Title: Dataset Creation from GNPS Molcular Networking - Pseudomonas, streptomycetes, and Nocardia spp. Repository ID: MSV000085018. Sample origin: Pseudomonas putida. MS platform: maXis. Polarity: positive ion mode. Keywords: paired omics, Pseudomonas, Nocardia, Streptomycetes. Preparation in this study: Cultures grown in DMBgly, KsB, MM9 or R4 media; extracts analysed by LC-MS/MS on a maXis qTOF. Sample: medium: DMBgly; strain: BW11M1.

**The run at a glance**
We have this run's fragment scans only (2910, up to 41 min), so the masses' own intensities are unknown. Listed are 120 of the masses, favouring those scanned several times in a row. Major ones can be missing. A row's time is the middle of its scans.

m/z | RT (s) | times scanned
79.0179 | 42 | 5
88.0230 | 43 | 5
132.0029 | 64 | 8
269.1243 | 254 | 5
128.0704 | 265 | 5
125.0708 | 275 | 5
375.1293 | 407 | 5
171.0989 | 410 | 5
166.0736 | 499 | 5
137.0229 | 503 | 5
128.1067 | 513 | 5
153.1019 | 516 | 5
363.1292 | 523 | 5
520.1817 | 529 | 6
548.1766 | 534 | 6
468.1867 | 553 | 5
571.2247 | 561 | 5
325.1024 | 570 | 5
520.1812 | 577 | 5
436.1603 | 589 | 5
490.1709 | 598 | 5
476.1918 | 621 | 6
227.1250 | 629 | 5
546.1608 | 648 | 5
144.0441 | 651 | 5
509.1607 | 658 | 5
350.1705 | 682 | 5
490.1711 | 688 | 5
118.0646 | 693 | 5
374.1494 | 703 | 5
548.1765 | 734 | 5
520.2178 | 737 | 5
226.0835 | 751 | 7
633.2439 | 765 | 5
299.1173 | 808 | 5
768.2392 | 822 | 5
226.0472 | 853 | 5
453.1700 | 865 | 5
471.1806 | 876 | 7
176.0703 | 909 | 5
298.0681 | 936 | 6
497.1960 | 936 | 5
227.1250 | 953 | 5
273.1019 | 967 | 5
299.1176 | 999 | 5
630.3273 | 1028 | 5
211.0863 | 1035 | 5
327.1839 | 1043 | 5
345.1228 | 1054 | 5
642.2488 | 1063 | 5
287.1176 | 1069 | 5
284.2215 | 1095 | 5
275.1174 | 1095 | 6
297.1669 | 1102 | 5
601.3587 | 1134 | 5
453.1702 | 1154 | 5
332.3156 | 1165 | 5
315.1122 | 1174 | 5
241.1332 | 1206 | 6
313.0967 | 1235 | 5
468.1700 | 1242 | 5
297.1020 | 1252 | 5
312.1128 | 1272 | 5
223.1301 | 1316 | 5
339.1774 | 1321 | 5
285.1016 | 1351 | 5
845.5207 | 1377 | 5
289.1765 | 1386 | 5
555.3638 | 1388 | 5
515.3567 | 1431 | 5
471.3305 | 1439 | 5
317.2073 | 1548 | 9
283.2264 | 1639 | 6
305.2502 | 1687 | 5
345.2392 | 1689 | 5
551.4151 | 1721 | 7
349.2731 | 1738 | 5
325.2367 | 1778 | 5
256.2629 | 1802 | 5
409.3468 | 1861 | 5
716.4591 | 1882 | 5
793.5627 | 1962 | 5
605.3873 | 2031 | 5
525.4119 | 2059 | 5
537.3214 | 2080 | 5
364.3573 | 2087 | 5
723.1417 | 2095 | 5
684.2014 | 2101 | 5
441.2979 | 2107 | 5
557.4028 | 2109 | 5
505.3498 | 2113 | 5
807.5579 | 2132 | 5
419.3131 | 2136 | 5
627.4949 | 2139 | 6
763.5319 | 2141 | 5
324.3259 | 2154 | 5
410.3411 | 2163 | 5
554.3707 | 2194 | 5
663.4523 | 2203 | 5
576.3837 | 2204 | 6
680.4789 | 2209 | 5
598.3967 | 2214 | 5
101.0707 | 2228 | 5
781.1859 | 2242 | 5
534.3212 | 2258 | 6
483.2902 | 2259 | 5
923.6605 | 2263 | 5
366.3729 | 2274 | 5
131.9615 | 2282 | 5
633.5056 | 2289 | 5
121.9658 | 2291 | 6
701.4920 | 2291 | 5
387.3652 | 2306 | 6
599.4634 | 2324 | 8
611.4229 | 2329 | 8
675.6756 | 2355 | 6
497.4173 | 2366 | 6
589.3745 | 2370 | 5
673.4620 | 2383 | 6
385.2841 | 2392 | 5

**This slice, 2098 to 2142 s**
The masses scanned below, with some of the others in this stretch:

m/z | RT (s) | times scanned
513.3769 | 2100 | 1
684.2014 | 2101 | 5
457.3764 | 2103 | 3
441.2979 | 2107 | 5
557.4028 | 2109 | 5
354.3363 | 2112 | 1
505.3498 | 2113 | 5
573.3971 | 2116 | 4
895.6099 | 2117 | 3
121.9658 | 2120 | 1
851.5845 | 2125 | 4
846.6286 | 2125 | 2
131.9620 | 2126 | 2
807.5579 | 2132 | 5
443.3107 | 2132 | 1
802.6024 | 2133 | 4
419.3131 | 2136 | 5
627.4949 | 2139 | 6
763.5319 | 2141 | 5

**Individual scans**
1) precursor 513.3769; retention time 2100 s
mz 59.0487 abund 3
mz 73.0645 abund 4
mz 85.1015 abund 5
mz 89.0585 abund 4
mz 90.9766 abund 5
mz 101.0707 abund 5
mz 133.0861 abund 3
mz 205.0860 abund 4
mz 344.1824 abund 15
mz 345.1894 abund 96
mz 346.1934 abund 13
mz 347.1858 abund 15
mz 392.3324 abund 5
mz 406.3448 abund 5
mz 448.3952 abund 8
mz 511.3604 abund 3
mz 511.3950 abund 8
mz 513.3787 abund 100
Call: By mass alone: 101.0707 C4H9N2O+, 85.1015 C6H13+.

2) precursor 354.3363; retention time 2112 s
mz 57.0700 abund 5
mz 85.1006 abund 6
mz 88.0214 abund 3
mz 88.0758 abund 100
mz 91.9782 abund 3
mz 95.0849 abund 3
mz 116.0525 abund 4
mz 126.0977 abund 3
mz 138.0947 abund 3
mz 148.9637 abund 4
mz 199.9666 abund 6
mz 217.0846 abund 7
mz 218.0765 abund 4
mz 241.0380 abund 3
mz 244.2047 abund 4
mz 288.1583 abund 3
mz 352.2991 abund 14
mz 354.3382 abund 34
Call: C22H44NO2+; most likely C22H43NO2 as [M+H]+. No structure assigned. Confidence 0.83.
Assigned peaks:
- 57.0700: C4H9+
- 85.1006: C6H13+
- 88.0758: C4H10NO+
- 354.3382: precursor

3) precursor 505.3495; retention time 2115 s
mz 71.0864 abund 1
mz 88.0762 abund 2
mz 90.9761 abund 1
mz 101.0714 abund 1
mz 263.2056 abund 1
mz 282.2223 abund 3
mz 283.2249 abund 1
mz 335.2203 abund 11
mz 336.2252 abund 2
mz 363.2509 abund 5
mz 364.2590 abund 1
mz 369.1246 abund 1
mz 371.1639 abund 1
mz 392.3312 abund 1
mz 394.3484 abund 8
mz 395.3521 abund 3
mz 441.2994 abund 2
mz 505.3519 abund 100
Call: By mass alone: 101.0714 C4H9N2O+, 88.0762 C4H10NO+.

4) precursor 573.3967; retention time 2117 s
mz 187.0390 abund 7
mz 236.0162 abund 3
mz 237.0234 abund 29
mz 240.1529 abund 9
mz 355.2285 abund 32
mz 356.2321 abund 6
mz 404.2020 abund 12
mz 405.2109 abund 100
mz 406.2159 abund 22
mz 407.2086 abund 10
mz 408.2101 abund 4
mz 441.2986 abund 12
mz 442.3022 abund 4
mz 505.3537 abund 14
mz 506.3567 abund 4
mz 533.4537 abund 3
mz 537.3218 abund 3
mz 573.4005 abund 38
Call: Tentative composition C30H62NaO4S2+. Confidence 0.63.
Assigned peaks:
- 237.0234: C6H14NaO4S2+
- 355.2285: C18H36NaO3S+
- 405.2109: C18H38NaO4S2+
- 573.4005: precursor

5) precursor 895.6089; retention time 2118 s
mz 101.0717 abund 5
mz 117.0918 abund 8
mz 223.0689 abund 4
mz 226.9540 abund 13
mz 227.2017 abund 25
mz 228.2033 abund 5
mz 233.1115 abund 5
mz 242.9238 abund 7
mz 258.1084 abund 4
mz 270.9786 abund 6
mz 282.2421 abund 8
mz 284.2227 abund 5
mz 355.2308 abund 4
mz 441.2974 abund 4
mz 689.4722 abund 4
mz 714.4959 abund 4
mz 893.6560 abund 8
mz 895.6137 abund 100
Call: By mass alone: 117.0918 C6H13O2+, 101.0717 C4H9N2O+.

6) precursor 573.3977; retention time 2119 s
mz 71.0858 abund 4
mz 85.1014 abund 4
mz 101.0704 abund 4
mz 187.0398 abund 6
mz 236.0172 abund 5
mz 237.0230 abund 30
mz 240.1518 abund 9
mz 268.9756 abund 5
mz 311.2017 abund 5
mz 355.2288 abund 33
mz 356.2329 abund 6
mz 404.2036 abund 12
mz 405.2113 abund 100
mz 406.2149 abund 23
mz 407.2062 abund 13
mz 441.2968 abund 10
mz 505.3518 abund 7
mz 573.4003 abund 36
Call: Tentative composition C30H62NaO4S2+. Confidence 0.63.
Assigned peaks:
- 71.0858: C5H11+
- 355.2288: C18H36NaO3S+
- 405.2113: C18H38NaO4S2+
- 573.4003: precursor

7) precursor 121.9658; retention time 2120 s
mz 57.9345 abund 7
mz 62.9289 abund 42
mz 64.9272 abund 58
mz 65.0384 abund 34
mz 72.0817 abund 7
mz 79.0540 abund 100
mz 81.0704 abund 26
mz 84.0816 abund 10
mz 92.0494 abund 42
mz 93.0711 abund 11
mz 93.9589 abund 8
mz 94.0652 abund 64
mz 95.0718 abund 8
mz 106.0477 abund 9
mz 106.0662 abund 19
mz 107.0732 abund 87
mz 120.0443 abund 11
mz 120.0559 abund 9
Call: No annotation.

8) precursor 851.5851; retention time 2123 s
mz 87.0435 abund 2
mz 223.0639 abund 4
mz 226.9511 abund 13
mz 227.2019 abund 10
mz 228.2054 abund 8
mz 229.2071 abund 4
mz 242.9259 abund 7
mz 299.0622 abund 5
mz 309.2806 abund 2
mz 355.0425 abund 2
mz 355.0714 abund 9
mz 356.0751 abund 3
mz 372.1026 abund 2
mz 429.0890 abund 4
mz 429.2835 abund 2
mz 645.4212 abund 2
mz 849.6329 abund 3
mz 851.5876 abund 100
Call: Ion formula C46H84NaO12+; adduct and structure open. This ion alone may not settle the call.

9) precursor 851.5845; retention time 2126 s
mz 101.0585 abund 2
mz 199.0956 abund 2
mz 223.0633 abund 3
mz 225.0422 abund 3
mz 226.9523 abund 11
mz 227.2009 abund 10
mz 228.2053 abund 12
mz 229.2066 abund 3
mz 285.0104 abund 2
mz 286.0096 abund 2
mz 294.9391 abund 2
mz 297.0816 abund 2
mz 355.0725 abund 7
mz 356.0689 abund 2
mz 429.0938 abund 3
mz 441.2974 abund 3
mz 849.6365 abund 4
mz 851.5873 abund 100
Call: Ion formula C46H84NaO12+; adduct and structure open. This ion alone may not settle the call.

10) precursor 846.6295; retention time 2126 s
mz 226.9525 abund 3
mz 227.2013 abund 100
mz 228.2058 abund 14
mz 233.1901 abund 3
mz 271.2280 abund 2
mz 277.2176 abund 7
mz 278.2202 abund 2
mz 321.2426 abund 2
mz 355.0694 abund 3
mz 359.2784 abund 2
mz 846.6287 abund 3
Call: [M+NH4]+ of C46H84O12; probably CCCCCCCCCCCC(=O)OCCOCCOCCOCCOCCOCCOCCOCCOCCOCCOc1ccc(CCCCCCCC)cc1 or a near isomer. Confidence 0.75.
Assigned peaks:
- 227.2013: C14H27O2+
- 277.2176: C18H29O2+
- 846.6287: precursor

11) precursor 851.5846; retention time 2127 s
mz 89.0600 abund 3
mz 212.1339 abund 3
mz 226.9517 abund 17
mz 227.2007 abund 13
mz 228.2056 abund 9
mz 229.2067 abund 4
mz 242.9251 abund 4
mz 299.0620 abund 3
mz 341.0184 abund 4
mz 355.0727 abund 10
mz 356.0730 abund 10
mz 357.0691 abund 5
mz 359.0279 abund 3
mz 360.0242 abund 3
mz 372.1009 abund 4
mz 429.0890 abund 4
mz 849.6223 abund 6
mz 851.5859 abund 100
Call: Appears at about the same time as scan 10, and the two masses fit one molecule, C46H84O12, as [M+NH4]+ there and [M+Na]+ here. That would make the ion C46H84NaO12+.

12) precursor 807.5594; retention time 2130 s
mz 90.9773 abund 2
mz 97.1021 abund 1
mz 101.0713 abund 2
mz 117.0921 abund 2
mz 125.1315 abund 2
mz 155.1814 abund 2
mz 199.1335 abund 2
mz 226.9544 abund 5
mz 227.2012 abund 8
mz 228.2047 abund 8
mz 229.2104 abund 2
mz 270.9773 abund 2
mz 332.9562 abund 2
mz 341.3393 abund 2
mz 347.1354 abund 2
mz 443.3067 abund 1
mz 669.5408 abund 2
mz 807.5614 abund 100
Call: Ion formula C44H80NaO11+; adduct and structure open. This ion alone may not settle the call.

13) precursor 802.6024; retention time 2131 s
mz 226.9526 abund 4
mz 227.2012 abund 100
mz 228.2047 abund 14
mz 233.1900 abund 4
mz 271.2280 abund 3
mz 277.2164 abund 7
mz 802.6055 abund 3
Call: [M+NH4]+ of C44H80O11; probably CCCCCCCCCCCC(=O)OCCOCCOCCOCCOCCOCCOCCOCCOCCOc1ccc(CCCCCCCC)cc1 or a near isomer. Confidence 0.75. Likely class: Benzene and substituted derivatives.
Assigned peaks:
- 227.2012: C14H27O2+
- 233.1900: C16H25O+
- 277.2164: C18H29O2+
- 802.6055: precursor

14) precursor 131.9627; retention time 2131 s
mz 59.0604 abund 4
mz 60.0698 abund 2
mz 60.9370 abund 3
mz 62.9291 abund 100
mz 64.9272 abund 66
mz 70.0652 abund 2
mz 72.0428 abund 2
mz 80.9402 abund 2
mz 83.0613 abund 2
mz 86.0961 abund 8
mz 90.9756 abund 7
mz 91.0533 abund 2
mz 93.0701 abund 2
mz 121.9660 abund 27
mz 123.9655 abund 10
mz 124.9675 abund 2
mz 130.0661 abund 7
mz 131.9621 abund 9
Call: Reads as inorganic or metal-containing ion. Confidence 0.80.

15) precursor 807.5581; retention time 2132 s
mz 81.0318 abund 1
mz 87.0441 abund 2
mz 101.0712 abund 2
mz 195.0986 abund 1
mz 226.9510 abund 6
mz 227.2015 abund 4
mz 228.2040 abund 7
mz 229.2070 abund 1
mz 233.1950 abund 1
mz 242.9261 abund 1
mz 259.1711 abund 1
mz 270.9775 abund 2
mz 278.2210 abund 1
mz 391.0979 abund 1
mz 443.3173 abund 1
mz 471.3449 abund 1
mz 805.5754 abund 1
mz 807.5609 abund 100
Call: Appears at about the same time as scan 13, and the two masses fit one molecule, C44H80O11, as [M+NH4]+ there and [M+Na]+ here. So this ion is probably C44H80NaO11+.

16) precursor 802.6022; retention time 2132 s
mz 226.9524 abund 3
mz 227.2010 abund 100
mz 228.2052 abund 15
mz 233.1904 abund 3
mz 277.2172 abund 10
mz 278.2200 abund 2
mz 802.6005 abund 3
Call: [M+NH4]+ of C44H80O11; probably CCCCCCCCCCCC(=O)OCCOCCOCCOCCOCCOCCOCCOCCOCCOc1ccc(CCCCCCCC)cc1 or a near isomer. Confidence 0.75. Likely class: Benzene and substituted derivatives.
Assigned peaks:
- 227.2010: C14H27O2+
- 277.2172: C18H29O2+
- 802.6005: precursor

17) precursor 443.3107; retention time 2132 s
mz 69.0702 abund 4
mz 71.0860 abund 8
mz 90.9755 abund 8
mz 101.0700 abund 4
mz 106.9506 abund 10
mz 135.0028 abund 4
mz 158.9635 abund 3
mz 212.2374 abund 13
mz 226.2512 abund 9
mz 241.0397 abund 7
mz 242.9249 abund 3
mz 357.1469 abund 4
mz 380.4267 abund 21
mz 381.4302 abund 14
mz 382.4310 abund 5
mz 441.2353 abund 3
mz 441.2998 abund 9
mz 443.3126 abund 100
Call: By mass alone: 71.0860 C5H11+, 69.0702 C5H9+.

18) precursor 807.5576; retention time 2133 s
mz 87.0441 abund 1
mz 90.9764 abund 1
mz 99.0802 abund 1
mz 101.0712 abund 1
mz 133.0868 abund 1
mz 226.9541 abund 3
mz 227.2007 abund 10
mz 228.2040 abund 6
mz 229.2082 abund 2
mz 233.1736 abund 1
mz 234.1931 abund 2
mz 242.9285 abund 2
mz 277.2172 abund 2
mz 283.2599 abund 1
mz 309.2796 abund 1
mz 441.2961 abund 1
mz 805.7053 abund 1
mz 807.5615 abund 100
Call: Elutes with scan 13, and together they fit one molecule, C44H80O11, as [M+NH4]+ there and [M+Na]+ here. So this ion is probably C44H80NaO11+.

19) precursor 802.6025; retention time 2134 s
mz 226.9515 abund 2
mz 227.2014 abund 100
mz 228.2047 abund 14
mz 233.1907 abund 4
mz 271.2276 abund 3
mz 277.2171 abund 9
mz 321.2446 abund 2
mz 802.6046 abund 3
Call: [M+NH4]+ of C44H80O11; probably CCCCCCCCCCCC(=O)OCCOCCOCCOCCOCCOCCOCCOCCOCCOc1ccc(CCCCCCCC)cc1 or a near isomer. Confidence 0.75.
Assigned peaks:
- 227.2014: C14H27O2+
- 233.1907: C16H25O+
- 277.2171: C18H29O2+
- 802.6046: precursor

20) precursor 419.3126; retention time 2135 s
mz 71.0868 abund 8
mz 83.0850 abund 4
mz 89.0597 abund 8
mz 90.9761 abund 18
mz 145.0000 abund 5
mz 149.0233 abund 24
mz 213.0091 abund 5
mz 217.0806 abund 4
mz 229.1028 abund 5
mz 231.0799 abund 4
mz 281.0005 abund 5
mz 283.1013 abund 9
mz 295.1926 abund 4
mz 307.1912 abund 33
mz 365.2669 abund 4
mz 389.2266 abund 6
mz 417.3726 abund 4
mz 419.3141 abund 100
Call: Tentative composition C24H44NaO4+.

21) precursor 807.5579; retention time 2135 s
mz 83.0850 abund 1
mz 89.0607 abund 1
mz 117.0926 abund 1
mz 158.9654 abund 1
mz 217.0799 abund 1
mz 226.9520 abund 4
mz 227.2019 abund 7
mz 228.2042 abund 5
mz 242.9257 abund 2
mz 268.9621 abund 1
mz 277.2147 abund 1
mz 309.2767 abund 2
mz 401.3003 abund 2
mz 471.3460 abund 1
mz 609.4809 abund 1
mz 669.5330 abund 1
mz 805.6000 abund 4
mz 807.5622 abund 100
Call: Elutes with scan 13, and the two masses fit one molecule, C44H80O11, as [M+NH4]+ there and [M+Na]+ here. So this ion is probably C44H80NaO11+.

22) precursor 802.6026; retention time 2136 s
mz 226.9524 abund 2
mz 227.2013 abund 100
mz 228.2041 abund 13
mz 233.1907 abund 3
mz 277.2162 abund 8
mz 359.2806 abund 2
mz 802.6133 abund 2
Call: [M+NH4]+ of C44H80O11; probably CCCCCCCCCCCC(=O)OCCOCCOCCOCCOCCOCCOCCOCCOCCOc1ccc(CCCCCCCC)cc1 or a near isomer. Confidence 0.75. Likely class: Benzene and substituted derivatives.
Assigned peaks:
- 227.2013: C14H27O2+
- 277.2162: C18H29O2+
- 802.6133: precursor

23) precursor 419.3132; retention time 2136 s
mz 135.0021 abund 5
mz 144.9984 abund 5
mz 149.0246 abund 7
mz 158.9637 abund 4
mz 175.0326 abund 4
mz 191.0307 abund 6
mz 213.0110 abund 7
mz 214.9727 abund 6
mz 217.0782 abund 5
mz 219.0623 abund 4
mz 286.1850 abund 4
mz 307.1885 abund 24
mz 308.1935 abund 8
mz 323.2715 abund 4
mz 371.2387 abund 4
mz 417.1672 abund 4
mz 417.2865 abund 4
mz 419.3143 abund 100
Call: Tentative composition C24H44NaO4+. A better scan would help confirm this.

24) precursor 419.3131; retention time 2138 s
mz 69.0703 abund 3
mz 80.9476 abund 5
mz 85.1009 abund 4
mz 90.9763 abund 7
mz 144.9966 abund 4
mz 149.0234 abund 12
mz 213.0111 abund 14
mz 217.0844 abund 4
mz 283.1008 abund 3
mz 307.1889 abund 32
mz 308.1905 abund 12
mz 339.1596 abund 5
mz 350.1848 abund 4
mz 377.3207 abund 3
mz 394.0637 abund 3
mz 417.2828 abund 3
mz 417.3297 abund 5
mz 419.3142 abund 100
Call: Tentative composition C24H44NaO4+. A better scan would help confirm this.

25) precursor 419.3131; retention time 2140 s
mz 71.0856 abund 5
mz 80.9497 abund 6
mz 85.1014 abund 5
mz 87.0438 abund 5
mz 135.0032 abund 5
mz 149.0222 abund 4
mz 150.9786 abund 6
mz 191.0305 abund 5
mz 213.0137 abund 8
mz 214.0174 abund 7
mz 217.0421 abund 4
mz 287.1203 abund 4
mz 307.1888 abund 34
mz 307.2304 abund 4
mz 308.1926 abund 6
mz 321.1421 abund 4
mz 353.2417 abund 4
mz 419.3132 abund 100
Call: Tentative composition C24H44NaO4+. A better scan would help confirm this.

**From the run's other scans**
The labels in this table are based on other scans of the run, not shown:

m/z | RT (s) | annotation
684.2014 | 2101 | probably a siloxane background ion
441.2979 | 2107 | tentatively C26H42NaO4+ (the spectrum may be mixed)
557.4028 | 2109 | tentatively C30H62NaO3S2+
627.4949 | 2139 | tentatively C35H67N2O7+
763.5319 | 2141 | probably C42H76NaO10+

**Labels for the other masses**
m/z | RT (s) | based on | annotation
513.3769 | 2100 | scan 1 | unknown
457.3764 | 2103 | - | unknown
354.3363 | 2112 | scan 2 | probably C22H43NO2 [M+H]+
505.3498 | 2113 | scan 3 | unknown
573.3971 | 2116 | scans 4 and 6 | tentatively C30H62NaO4S2+
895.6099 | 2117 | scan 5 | unknown
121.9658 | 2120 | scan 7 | unknown
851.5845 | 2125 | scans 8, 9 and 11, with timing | probably [M+Na]+ of the molecule that gives 846.6286 (C46H84O12), usually a lab contaminant
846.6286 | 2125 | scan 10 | likely CCCCCCCCCCCC(=O)OCCOCCOCCOCCOCCOCCOCCOCCOCCOCCOc1ccc(CCCCCCCC)cc1 or an isomer, C46H84O12 [M+NH4]+, usually a lab contaminant
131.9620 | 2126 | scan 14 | probably an inorganic or metal-containing ion
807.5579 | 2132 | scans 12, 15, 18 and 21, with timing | probably [M+Na]+ of the molecule that gives 802.6024 (C44H80O11), usually a lab contaminant
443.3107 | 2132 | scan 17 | unknown
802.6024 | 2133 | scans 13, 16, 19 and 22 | likely CCCCCCCCCCCC(=O)OCCOCCOCCOCCOCCOCCOCCOCCOCCOc1ccc(CCCCCCCC)cc1 or an isomer, C44H80O11 [M+NH4]+, usually a lab contaminant
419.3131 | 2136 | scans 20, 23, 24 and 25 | tentatively C24H44NaO4+

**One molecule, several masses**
- At 2125 s, 2 masses probably come from one molecule, likely CCCCCCCCCCCC(=O)OCCOCCOCCOCCOCCOCCOCCOCCOCCOCCOc1ccc(CCCCCCCC)cc1 or an isomer (C46H84O12), usually a lab contaminant: 846.6286 [M+NH4]+ and 851.5845 [M+Na]+.
- At 2133 s, 2 masses probably come from one molecule, likely CCCCCCCCCCCC(=O)OCCOCCOCCOCCOCCOCCOCCOCCOCCOc1ccc(CCCCCCCC)cc1 or an isomer (C44H80O11), usually a lab contaminant: 802.6024 [M+NH4]+ and 807.5579 [M+Na]+.